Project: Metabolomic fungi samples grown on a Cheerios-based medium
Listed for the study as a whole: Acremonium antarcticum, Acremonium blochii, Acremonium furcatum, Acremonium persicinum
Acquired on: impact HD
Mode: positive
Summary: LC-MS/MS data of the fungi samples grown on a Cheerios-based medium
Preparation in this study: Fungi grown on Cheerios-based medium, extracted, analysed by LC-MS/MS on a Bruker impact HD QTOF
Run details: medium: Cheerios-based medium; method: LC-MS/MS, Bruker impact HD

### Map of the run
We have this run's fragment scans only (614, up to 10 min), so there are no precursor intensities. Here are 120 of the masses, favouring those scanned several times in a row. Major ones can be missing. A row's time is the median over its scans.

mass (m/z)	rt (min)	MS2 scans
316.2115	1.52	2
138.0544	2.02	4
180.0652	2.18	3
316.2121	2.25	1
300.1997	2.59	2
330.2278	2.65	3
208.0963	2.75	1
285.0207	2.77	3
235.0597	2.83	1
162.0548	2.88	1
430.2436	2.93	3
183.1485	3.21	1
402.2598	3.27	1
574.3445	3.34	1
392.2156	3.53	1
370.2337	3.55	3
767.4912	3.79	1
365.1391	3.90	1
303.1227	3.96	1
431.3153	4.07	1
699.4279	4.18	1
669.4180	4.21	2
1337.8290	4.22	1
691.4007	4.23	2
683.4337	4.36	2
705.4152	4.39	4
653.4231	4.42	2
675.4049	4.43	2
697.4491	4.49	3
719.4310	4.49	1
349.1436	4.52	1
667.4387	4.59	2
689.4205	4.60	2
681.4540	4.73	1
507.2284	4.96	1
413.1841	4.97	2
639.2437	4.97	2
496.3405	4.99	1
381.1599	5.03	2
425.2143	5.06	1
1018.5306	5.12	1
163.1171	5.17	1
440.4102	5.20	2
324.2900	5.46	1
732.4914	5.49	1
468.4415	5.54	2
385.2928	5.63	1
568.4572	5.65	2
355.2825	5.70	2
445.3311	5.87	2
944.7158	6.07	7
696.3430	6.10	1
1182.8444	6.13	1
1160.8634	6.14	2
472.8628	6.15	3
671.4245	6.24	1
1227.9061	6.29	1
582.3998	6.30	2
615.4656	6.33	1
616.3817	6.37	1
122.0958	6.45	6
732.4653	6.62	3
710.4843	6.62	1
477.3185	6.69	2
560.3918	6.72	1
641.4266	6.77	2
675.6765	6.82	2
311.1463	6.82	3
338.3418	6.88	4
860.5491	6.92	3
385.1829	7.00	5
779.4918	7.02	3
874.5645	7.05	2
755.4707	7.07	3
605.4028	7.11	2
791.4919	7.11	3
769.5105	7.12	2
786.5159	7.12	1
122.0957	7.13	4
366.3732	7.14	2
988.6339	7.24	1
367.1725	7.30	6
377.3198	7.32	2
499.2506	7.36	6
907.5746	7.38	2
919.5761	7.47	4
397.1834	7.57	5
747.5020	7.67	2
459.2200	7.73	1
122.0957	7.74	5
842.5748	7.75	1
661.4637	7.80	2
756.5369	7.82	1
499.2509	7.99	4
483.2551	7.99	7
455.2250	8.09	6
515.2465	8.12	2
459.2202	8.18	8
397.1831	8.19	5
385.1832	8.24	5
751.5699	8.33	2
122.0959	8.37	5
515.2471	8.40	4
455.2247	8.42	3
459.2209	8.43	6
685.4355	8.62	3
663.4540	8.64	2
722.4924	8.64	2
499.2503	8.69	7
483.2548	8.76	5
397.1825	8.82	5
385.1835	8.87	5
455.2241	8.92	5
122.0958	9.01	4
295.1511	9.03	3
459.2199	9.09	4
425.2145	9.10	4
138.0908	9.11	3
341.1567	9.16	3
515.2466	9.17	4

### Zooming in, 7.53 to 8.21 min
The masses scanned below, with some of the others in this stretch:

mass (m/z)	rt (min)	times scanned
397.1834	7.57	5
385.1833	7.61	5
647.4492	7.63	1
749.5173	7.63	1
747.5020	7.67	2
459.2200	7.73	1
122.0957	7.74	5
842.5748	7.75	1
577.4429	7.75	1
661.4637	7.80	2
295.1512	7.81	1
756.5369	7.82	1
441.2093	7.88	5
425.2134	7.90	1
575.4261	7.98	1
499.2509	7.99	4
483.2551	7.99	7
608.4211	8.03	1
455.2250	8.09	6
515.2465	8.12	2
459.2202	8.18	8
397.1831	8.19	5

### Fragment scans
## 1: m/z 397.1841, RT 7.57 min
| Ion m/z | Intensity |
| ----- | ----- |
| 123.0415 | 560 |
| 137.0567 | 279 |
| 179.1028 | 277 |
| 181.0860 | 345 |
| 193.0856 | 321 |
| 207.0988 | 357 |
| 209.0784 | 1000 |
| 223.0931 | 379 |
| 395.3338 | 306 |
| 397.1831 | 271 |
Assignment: Likely formula C18H30O8 ([M+Na]+, ion C18H30NaO8+). A better scan would help confirm this. Estimated probability 0.84.

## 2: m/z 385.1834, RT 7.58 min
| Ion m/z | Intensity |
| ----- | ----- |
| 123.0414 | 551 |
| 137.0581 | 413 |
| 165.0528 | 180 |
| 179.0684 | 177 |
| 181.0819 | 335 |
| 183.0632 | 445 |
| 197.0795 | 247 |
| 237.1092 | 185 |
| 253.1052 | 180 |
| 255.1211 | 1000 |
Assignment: Ion formula probably C17H30NaO8+. Estimated probability 0.60.

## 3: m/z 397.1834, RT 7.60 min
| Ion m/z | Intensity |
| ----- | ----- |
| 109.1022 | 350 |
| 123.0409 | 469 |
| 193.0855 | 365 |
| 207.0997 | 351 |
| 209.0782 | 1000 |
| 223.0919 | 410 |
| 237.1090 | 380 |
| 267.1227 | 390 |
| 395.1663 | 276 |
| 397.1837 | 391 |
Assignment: Assigned product ions: 267.1227 C14H19O5+, 237.1090 C11H18NaO4+, 193.0855 C11H13O3+. Ion formula probably C18H30NaO8+. Estimated probability 0.55.

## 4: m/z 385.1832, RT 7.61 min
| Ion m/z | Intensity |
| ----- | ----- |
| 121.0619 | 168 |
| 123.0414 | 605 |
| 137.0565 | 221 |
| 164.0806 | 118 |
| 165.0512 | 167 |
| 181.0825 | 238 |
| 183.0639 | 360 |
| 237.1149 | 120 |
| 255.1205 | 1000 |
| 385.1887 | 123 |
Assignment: Ion formula probably C17H30NaO8+. Estimated probability 0.60.

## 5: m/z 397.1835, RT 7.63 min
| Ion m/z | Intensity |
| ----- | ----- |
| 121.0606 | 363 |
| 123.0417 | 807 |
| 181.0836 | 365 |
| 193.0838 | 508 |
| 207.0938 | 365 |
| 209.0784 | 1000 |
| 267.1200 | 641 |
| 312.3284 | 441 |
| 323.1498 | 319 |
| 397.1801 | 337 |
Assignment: Ion formula probably C18H30NaO8+. A better scan would help confirm this. Estimated probability 0.73.

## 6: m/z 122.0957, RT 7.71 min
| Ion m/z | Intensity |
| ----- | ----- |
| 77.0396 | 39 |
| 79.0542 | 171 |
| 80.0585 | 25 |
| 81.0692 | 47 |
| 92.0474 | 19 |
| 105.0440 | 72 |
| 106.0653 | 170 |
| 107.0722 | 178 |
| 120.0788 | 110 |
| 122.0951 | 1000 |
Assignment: Likely formula C8H11N ([M+H]+, ion C8H12N+). Estimated probability 0.89.
Structure candidates for C8H11N [M+H]+, most likely first:
  2,4,6-Trimethylpyridine, Cc1cc(C)nc(C)c1 (21%)
  3,5-Xylidine, Cc1cc(C)cc(N)c1 (4%)
  2,3-Xylidine, Cc1cccc(N)c1C (3%)
  2,4-Dimethylaniline, Cc1ccc(N)c(C)c1 (3%)
  something else (69%)

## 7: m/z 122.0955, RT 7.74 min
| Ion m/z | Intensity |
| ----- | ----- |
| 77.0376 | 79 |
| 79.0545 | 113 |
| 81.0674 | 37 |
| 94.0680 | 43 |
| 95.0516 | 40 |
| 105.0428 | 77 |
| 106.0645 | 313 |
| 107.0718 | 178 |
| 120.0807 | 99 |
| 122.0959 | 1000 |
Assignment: Mass differences fit C2H7N to 77.0376. Assigned product ions: 106.0645 C7H8N+, 79.0545 C6H7+, 77.0376 C6H5+. Likely formula C8H11N ([M+H]+, ion C8H12N+). Estimated probability 0.89.
Structure candidates for C8H11N [M+H]+, most likely first:
  2,4,6-Trimethylpyridine, Cc1cc(C)nc(C)c1 (21%)
  3,5-Xylidine, Cc1cc(C)cc(N)c1 (4%)
  2,3-Xylidine, Cc1cccc(N)c1C (3%)
  2,4-Dimethylaniline, Cc1ccc(N)c(C)c1 (3%)
  something else (69%)

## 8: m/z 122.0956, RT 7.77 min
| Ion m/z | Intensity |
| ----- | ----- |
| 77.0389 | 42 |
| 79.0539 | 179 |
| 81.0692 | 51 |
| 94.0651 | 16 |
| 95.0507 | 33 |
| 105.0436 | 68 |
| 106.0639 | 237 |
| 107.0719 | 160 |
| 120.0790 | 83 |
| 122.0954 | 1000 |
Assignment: Fragments: 106.0639 C7H8N+, 94.0651 C6H8N+, 81.0692 C6H9+, 79.0539 C6H7+, 77.0389 C6H5+. Likely formula C8H11N ([M+H]+, ion C8H12N+). Estimated probability 0.89.
Structure candidates for C8H11N [M+H]+, most likely first:
  2,4,6-Trimethylpyridine, Cc1cc(C)nc(C)c1 (21%)
  3,5-Xylidine, Cc1cc(C)cc(N)c1 (4%)
  2,3-Xylidine, Cc1cccc(N)c1C (3%)
  2,4-Dimethylaniline, Cc1ccc(N)c(C)c1 (3%)
  something else (69%)

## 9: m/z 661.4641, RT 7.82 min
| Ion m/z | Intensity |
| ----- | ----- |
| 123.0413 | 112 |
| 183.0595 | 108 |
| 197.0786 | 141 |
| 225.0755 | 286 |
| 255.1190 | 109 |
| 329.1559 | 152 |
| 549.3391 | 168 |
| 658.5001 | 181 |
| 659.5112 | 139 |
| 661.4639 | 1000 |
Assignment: Unknown.

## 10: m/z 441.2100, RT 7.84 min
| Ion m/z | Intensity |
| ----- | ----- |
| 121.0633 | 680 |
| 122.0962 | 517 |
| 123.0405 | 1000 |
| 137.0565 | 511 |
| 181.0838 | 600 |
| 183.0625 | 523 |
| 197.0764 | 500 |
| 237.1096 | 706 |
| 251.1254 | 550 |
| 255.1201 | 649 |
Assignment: Likely formula C20H34O9 ([M+Na]+, ion C20H34NaO9+). A better scan would help confirm this. Estimated probability 0.81.

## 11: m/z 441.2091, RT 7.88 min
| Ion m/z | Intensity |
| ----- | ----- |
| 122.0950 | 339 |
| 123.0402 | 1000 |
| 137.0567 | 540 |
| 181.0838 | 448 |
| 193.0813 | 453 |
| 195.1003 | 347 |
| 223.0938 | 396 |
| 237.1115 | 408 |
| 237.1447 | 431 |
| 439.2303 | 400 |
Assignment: Likely formula C20H34O9 ([M+Na]+, ion C20H34NaO9+). A better scan would help confirm this. Estimated probability 0.81.

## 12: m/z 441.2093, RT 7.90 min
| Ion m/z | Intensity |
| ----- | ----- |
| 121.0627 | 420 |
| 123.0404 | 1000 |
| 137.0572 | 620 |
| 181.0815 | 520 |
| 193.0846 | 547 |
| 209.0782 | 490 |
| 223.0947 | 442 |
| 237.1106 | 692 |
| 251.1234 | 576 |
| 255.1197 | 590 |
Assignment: Likely formula C20H34O9 ([M+Na]+, ion C20H34NaO9+). A better scan would help confirm this. Estimated probability 0.81.

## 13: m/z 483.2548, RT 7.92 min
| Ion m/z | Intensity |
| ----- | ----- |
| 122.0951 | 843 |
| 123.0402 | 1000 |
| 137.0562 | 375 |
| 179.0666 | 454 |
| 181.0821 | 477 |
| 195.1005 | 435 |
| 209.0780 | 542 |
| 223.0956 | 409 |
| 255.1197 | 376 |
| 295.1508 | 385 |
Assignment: Ion formula probably C23H40NaO9+. A better scan would help confirm this. Estimated probability 0.63.

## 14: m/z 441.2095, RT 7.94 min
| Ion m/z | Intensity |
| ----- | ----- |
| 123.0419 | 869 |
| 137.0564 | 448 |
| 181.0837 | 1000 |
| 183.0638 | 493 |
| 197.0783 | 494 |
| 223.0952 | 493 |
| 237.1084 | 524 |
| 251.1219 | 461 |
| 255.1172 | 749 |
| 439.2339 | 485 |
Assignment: Likely formula C20H34O9 ([M+Na]+, ion C20H34NaO9+). A better scan would help confirm this. Estimated probability 0.81.

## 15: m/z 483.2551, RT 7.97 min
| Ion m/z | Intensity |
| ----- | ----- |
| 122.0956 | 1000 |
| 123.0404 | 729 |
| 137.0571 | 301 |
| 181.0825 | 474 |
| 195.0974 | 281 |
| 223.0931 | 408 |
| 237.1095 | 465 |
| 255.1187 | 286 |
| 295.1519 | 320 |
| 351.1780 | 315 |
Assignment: Ion formula probably C23H40NaO9+. A better scan would help confirm this. Estimated probability 0.66.

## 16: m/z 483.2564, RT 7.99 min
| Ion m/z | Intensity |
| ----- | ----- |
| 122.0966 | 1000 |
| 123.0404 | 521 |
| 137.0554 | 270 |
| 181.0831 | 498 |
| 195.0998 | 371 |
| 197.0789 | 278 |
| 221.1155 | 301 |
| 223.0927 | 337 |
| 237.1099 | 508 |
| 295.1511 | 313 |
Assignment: Ion formula probably C23H40NaO9+. A better scan would help confirm this. Estimated probability 0.72.

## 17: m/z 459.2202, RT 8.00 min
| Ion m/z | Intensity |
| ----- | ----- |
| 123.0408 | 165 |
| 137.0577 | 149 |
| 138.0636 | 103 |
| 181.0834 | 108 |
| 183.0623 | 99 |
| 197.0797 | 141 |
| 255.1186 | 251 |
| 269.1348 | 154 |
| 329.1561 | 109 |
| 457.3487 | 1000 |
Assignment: Likely magnesium adduct ion: MgC16H38N3O8Cl+. Estimated probability 0.85.

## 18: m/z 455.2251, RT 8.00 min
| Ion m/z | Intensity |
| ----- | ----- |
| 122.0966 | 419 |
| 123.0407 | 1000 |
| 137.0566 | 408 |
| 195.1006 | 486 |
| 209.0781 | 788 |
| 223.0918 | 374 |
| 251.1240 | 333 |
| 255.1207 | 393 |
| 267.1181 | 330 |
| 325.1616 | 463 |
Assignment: Likely formula C21H36O9 ([M+Na]+, ion C21H36NaO9+). A better scan would help confirm this. Estimated probability 0.78.

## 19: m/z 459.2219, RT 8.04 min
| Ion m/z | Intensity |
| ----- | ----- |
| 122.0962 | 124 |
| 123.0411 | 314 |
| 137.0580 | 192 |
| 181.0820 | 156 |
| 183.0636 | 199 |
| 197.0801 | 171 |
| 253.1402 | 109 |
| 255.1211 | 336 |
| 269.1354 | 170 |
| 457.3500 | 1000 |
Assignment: Likely magnesium adduct ion: MgC16H38N3O8Cl+. Estimated probability 0.85.

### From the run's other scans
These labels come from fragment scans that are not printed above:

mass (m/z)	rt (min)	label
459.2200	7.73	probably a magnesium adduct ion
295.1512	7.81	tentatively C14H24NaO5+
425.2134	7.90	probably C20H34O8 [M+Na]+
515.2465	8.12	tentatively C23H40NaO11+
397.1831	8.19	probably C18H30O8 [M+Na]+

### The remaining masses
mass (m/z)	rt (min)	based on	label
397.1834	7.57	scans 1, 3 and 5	probably C18H30O8 [M+Na]+
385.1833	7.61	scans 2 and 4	tentatively C17H30NaO8+
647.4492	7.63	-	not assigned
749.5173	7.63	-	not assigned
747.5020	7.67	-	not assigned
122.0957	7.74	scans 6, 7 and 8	probably C8H11N [M+H]+
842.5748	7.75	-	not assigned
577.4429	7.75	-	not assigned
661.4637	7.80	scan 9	not assigned
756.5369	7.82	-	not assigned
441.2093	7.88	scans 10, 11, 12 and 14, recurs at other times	probably C20H34O9 [M+Na]+ (perhaps background, or a peak's tail)
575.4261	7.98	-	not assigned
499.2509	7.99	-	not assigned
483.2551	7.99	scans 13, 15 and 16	tentatively C23H40NaO9+
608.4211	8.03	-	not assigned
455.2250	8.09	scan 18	probably C21H36O9 [M+Na]+
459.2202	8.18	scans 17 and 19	probably a magnesium adduct ion